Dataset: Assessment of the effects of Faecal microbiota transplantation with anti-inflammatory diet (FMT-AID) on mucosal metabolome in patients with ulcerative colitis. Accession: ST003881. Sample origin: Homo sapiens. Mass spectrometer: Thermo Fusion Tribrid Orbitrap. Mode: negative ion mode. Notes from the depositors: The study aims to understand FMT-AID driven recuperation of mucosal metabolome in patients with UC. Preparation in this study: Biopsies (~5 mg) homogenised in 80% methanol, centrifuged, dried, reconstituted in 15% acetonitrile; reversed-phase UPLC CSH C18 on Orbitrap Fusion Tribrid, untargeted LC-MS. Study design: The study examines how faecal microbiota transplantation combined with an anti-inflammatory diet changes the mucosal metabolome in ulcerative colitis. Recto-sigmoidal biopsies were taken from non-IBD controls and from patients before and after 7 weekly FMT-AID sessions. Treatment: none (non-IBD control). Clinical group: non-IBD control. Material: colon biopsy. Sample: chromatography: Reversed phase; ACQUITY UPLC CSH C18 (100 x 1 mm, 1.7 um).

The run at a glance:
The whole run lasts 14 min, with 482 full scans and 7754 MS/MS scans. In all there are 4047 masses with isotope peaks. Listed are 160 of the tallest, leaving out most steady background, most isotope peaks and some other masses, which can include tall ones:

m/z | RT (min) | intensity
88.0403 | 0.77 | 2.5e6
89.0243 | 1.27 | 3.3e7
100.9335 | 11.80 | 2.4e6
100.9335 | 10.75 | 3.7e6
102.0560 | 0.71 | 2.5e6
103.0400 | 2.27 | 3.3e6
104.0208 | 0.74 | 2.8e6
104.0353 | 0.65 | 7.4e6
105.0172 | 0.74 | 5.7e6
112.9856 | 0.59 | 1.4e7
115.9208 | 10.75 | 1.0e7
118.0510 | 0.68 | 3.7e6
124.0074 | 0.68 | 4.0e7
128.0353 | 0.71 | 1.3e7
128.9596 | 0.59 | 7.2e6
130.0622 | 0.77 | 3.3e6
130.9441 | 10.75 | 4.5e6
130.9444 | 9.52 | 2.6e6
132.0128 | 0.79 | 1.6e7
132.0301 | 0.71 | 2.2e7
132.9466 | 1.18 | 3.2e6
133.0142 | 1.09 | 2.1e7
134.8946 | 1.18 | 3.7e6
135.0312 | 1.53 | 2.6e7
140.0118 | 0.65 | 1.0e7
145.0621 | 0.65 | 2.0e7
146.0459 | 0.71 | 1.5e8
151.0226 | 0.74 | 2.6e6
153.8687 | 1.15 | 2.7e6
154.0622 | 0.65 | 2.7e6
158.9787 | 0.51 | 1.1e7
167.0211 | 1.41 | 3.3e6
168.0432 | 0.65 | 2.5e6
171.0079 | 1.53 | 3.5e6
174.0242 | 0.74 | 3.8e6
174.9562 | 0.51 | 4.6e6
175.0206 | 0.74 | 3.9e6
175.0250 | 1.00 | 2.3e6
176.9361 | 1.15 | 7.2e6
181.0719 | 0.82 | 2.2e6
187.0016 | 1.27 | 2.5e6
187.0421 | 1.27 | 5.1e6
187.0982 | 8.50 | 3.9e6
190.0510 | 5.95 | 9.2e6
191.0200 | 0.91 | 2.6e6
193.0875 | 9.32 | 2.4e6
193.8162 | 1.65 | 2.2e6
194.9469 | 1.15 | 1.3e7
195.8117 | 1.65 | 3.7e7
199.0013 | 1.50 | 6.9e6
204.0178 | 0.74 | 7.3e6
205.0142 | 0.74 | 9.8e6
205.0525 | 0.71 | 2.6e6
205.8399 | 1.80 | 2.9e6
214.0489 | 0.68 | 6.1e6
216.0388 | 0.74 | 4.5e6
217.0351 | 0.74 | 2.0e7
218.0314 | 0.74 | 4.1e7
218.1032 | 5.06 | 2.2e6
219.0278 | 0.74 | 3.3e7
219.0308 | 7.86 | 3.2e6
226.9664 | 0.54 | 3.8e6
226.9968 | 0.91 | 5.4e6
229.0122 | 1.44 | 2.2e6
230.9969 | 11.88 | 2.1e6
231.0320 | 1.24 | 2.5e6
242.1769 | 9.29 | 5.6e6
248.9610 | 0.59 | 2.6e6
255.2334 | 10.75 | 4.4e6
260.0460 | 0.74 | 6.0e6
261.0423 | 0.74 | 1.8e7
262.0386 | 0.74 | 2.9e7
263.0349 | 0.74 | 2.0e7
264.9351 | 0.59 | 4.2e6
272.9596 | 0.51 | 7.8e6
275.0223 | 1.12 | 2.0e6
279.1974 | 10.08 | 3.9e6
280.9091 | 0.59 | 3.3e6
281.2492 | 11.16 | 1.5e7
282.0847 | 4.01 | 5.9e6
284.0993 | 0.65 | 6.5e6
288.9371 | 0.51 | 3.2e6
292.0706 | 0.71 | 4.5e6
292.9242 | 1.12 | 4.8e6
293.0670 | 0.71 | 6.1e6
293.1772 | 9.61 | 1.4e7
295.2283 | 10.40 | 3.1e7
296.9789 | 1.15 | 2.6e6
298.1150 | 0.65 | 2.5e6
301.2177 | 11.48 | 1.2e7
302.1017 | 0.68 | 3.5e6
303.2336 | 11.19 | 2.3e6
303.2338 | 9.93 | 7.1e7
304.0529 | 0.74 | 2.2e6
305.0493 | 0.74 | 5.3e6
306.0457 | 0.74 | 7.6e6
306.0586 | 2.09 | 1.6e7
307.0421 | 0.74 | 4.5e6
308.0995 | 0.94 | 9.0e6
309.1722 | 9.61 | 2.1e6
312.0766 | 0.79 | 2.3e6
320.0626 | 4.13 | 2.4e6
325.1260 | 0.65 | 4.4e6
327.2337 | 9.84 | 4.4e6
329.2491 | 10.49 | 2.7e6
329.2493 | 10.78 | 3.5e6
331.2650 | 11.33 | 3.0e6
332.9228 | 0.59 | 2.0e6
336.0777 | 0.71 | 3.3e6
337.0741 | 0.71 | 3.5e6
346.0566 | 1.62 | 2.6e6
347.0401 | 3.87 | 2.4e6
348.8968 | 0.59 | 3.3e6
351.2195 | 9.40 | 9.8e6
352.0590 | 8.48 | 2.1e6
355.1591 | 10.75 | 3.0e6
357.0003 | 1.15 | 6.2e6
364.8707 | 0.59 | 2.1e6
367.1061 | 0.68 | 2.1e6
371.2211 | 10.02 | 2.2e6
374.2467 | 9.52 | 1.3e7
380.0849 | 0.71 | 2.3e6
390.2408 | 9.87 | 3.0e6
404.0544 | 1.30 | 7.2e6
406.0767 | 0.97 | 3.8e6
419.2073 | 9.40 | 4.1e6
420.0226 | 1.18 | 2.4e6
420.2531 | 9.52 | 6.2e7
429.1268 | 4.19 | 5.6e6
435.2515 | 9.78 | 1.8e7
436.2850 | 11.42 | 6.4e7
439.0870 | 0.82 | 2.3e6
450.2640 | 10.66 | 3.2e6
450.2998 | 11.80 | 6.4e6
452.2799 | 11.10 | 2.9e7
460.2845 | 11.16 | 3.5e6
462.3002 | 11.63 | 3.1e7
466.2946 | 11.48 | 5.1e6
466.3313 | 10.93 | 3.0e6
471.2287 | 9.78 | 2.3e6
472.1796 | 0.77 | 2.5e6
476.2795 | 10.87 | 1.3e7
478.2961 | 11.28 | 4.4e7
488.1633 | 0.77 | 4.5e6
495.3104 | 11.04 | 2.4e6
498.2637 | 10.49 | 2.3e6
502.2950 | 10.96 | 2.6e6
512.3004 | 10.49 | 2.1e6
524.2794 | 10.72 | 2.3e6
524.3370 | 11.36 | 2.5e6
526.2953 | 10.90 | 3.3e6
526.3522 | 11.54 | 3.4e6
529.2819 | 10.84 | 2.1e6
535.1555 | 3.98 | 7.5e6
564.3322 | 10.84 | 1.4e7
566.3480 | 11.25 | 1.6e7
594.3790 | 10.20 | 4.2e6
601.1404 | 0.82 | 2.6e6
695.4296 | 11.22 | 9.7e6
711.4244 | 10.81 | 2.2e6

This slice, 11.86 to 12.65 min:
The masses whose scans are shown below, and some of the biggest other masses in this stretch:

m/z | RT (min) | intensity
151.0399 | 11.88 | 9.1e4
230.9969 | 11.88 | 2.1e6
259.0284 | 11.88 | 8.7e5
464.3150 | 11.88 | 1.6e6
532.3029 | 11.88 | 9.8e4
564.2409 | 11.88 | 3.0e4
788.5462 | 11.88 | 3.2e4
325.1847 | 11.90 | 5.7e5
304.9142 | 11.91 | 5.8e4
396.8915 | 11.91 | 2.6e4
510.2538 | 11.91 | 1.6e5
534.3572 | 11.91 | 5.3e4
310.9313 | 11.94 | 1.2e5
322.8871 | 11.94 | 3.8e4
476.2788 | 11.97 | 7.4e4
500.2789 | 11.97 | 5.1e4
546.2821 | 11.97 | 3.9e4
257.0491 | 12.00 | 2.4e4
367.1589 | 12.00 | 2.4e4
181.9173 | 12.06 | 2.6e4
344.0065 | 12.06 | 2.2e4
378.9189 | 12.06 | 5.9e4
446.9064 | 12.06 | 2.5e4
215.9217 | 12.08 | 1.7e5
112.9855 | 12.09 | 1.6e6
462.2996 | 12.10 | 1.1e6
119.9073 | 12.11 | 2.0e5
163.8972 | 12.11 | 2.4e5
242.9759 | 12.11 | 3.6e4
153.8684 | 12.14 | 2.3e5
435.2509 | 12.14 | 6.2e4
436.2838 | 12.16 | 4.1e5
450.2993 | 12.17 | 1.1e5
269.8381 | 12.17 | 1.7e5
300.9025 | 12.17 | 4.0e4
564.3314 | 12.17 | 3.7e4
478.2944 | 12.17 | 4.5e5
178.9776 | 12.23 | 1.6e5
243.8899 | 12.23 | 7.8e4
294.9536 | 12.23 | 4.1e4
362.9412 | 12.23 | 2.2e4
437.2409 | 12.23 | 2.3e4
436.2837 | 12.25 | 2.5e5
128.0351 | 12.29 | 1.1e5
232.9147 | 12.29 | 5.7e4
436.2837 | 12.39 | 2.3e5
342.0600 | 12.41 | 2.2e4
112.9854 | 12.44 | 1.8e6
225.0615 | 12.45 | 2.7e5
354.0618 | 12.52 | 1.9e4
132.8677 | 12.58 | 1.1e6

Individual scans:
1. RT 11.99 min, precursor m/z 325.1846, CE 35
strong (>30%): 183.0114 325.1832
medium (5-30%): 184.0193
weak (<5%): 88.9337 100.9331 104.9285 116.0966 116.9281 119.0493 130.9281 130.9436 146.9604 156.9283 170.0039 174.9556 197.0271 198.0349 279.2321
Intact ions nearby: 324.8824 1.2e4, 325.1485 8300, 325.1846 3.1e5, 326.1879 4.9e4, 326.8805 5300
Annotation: Assigned ions: 197.0271 C9H9O3S-, 183.0114 C8H7O3S-. C18H29O3S-; most likely C18H30O3S as [M-H]-. No structure assigned. Confidence 0.99. Class: Benzene and substituted derivatives.
Structure candidates for C18H30O3S [M-H]-, most likely first: 0.13 4-dodecan-3-ylbenzenesulfonic acid, CCCCCCCCCC(CC)c1ccc(S(=O)(=O)O)cc1; 0.13 4-dodecan-2-ylbenzenesulfonic acid, CCCCCCCCCCC(C)c1ccc(S(=O)(=O)O)cc1; 0.05 Dodecylbenzenesulfonic acid, CCCCCCCCCCCCc1ccc(S(=O)(=O)O)cc1; 0.69 something else

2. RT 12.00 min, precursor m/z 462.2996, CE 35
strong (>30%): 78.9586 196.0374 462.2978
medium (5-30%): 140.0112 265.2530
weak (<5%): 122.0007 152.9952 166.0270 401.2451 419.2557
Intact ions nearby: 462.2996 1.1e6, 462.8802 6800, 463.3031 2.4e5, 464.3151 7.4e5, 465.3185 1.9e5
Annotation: Assigned ions: 196.0374 C5H11NO5P-, 78.9586 O3P-. Ion formula C23H45NO6P-; adduct and structure open. Confidence 1.00. Class: Glycerophospholipids.

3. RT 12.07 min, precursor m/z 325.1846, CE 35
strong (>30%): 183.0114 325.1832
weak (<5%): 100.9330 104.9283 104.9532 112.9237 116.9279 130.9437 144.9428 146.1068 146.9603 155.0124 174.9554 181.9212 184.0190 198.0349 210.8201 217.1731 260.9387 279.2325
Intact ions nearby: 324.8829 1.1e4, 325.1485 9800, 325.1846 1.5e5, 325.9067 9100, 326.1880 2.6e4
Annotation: C18H29O3S-; most likely C18H30O3S as [M-H]-. No structure assigned. Confidence 0.97. Class: Benzene and substituted derivatives.
Structure candidates for C18H30O3S [M-H]-, most likely first: 0.13 4-dodecan-3-ylbenzenesulfonic acid, CCCCCCCCCC(CC)c1ccc(S(=O)(=O)O)cc1; 0.13 4-dodecan-2-ylbenzenesulfonic acid, CCCCCCCCCCC(C)c1ccc(S(=O)(=O)O)cc1; 0.05 Dodecylbenzenesulfonic acid, CCCCCCCCCCCCc1ccc(S(=O)(=O)O)cc1; 0.69 something else

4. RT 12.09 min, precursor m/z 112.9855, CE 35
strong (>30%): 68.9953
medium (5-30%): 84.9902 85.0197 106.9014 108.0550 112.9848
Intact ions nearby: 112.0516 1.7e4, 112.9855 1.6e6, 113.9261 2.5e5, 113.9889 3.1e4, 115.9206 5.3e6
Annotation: Fragment formulas: 84.9902 CF3O-, 68.9953 CF3-. C2F3O2-; most likely C2HF3O2 as [M-H]-. No structure assigned. Confidence 0.98. Class: Carboxylic acids and derivatives.
Structure candidates for C2HF3O2 [M-H]-, most likely first: 0.48 Trifluoroacetic acid, O=C(O)C(F)(F)F; 0.17 2,2-difluoro-2-hydroxyacetyl fluoride, O=C(F)C(O)(F)F; 0.04 difluoromethyl carbonofluoridate, O=C(F)OC(F)F; 0.31 something else

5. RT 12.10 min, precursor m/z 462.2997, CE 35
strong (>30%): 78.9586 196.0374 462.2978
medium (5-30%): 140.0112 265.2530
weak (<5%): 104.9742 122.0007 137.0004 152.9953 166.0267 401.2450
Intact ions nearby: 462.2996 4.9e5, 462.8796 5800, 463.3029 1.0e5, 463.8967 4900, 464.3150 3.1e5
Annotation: Peaks explained: 401.2450 C21H38O5P-, 265.2530 C18H33O-, 196.0374 C5H11NO5P-, 152.9953 C3H6O5P-, 140.0112 C2H7NO4P-, 78.9586 O3P-. Ion formula C23H45NO6P-; adduct and structure open. Confidence 1.00. Class: Glycerophospholipids.

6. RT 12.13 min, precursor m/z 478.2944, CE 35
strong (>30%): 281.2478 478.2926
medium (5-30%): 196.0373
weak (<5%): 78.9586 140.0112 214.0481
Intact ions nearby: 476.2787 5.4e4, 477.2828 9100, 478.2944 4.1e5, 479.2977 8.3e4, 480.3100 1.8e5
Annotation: Assigned ions: 281.2478 C18H33O2-, 196.0373 C5H11NO5P-. lysophosphatidylethanolamine; LPE 18:1; C23H46NO7P; [M-H]-. The chain is known only by its carbons and double bonds.

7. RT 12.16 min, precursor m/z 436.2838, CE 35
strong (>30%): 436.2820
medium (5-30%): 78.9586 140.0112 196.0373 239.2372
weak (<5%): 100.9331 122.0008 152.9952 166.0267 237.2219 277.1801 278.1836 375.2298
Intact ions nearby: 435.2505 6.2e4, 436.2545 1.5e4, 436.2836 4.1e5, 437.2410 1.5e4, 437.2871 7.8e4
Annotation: Ion formula C21H43NO6P-; adduct and structure open. Confidence 1.00. Class: Glycerophospholipids.

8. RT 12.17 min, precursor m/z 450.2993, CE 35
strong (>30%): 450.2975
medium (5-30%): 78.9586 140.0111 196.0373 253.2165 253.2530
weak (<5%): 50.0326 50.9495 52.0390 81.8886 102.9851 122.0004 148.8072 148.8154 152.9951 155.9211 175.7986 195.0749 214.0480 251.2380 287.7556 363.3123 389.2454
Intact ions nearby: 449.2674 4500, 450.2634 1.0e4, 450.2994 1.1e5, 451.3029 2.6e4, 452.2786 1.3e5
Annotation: Fragment formulas: 253.2165 C16H29O2-, 196.0373 C5H11NO5P-, 78.9586 O3P-. Ion formula C22H45NO6P-; adduct and structure open. Confidence 1.00. Class: Glycerophospholipids.

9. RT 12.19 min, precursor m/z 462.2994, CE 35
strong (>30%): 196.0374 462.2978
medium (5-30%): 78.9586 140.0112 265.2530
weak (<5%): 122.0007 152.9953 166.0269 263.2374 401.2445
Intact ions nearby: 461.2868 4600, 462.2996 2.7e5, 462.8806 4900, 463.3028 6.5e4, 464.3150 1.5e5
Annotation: Peaks explained: 401.2445 C21H38O5P-, 265.2530 C18H33O-, 196.0374 C5H11NO5P-, 152.9953 C3H6O5P-, 140.0112 C2H7NO4P-, 78.9586 O3P-. Ion formula C23H45NO6P-; adduct and structure open. Confidence 1.00. Class: Glycerophospholipids.

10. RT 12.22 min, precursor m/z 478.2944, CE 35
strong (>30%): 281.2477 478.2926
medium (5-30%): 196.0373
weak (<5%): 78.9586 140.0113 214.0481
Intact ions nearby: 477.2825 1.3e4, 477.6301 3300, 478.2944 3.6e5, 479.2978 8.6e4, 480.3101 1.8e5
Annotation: Assigned product ions: 281.2477 C18H33O2-, 196.0373 C5H11NO5P-. Fragments are those of a lysophosphatidylethanolamine. Mass fits LPE 18:1, C23H46NO7P, as [M-H]-. The chain is known only by its carbons and double bonds.

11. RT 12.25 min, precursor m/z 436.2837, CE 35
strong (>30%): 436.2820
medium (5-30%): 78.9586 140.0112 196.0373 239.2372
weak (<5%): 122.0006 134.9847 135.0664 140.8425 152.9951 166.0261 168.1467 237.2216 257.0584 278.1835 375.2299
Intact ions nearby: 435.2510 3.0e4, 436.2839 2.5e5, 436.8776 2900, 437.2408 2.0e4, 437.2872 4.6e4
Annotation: Fragments: 196.0373 C5H11NO5P-, 78.9586 O3P-. Ion formula C21H43NO6P-; adduct and structure open. Confidence 1.00. Class: Glycerophospholipids.

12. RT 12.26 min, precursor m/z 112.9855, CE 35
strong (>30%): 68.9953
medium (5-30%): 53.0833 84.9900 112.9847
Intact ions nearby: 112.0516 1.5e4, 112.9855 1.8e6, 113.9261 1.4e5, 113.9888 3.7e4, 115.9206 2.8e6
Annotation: C2F3O2-; most likely C2HF3O2 as [M-H]-. No structure assigned. Confidence 0.98. Class: Carboxylic acids and derivatives.
Structure candidates for C2HF3O2 [M-H]-, most likely first: 0.41 Trifluoroacetic acid, O=C(O)C(F)(F)F; 0.21 2,2-difluoro-2-hydroxyacetyl fluoride, O=C(F)C(O)(F)F; 0.38 something else

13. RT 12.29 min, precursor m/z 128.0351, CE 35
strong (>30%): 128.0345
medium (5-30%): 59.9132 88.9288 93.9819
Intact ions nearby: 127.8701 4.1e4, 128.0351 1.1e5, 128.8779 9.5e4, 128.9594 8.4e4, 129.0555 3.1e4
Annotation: Best ion formula, uncertain: C5H6NO3-.

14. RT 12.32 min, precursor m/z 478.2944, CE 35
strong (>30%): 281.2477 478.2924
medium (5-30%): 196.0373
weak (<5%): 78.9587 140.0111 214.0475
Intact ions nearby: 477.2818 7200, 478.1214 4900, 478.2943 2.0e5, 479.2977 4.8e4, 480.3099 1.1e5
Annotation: Fragments: 281.2477 C18H33O2-, 196.0373 C5H11NO5P-. Level 3: LPE 18:1 | C23H46NO7P | [M-H]-. The chain is known only by its carbons and double bonds.

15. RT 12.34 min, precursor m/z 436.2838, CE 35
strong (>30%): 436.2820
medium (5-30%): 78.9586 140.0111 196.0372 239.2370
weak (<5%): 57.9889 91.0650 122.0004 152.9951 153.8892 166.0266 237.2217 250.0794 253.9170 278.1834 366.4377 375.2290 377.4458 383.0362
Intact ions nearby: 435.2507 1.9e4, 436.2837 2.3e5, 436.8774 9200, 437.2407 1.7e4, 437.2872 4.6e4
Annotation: Fragments: 239.2370 C16H31O-, 196.0372 C5H11NO5P-, 78.9586 O3P-. Ion formula C21H43NO6P-; adduct and structure open. Confidence 1.00. Class: Glycerophospholipids.

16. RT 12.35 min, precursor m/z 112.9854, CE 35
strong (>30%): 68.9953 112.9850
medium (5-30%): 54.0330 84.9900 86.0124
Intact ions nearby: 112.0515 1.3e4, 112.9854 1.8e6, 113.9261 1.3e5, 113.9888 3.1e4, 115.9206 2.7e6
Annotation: Assigned product ions: 84.9900 CF3O-, 68.9953 CF3-. C2F3O2-; most likely C2HF3O2 as [M-H]-. No structure assigned. Confidence 0.98. Class: Carboxylic acids and derivatives.
Structure candidates for C2HF3O2 [M-H]-, most likely first: 0.41 Trifluoroacetic acid, O=C(O)C(F)(F)F; 0.21 2,2-difluoro-2-hydroxyacetyl fluoride, O=C(F)C(O)(F)F; 0.38 something else

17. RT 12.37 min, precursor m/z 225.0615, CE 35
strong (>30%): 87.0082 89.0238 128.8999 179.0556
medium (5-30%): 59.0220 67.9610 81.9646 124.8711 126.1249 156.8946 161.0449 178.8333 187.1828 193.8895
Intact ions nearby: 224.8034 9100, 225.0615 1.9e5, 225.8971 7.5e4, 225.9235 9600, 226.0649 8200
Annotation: Assigned product ions: 179.0556 C6H11O6-, 161.0449 C6H9O5-, 89.0238 C3H5O3-, 87.0082 C3H3O3-. Ion formula C7H13O8-; adduct and structure open. Confidence 0.98.

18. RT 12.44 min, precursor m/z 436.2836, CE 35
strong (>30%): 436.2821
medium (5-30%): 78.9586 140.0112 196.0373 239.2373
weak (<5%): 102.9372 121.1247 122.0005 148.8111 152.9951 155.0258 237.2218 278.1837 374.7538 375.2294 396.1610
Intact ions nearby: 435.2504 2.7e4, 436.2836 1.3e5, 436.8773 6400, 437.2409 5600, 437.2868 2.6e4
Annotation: Ion formula C21H43NO6P-; adduct and structure open. Confidence 1.00. Class: Glycerophospholipids.

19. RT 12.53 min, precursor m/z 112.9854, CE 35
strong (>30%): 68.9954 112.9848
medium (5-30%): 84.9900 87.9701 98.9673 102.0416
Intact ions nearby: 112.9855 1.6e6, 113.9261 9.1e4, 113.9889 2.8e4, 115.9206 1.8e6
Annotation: Peaks explained: 84.9900 CF3O-, 68.9954 CF3-. C2F3O2-; most likely C2HF3O2 as [M-H]-. No structure assigned. Confidence 0.98. Class: Carboxylic acids and derivatives.
Structure candidates for C2HF3O2 [M-H]-, most likely first: 0.49 Trifluoroacetic acid, O=C(O)C(F)(F)F; 0.20 2,2-difluoro-2-hydroxyacetyl fluoride, O=C(F)C(O)(F)F; 0.31 something else

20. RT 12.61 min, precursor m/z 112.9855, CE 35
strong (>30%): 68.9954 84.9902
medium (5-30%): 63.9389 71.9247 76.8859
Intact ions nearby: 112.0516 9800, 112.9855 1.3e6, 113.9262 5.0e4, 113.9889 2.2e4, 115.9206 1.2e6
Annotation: C2F3O2-; most likely C2HF3O2 as [M-H]-. No structure assigned. Confidence 0.98.
Structure candidates for C2HF3O2 [M-H]-, most likely first: 0.41 Trifluoroacetic acid, O=C(O)C(F)(F)F; 0.24 2,2-difluoro-2-hydroxyacetyl fluoride, O=C(F)C(O)(F)F; 0.35 something else

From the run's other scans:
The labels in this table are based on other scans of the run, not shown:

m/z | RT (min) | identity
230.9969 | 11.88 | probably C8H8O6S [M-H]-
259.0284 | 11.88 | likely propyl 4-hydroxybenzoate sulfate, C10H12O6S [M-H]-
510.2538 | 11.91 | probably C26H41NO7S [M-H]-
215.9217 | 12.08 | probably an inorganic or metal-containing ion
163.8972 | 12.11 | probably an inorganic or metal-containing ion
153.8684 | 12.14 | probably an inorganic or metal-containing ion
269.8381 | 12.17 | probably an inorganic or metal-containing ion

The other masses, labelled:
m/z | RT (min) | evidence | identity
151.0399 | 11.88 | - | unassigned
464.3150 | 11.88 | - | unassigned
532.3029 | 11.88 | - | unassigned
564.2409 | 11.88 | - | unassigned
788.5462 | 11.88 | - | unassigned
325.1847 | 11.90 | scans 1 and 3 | probably C18H30O3S [M-H]-
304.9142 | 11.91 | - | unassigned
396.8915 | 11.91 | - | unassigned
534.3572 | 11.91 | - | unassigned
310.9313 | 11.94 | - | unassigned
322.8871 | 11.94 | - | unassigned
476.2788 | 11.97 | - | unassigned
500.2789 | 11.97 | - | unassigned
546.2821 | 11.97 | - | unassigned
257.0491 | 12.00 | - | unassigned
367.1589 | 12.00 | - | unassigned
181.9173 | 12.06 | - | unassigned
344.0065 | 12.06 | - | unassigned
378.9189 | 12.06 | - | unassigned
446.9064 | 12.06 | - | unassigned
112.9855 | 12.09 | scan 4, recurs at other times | probably C2HF3O2 [M-H]- (perhaps background, or a peak's tail)
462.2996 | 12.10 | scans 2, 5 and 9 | C23H45NO6P-
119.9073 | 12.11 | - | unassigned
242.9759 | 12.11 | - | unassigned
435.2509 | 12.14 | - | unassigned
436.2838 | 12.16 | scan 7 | C21H43NO6P-
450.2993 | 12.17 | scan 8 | C22H45NO6P-
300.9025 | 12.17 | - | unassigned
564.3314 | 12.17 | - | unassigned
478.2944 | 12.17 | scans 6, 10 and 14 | LPE 18:1, C23H46NO7P [M-H]-
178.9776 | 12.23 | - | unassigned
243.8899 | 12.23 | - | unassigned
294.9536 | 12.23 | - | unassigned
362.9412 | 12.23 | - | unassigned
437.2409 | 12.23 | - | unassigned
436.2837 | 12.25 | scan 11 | C21H43NO6P-
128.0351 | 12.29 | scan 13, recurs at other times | tentatively C5H6NO3- (perhaps background, or a peak's tail)
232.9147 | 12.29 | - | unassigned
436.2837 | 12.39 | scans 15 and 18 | C21H43NO6P-
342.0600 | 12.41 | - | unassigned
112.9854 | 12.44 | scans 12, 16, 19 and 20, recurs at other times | probably C2HF3O2 [M-H]- (perhaps background, or a peak's tail)
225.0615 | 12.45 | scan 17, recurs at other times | C7H13O8- (perhaps background, or a peak's tail)
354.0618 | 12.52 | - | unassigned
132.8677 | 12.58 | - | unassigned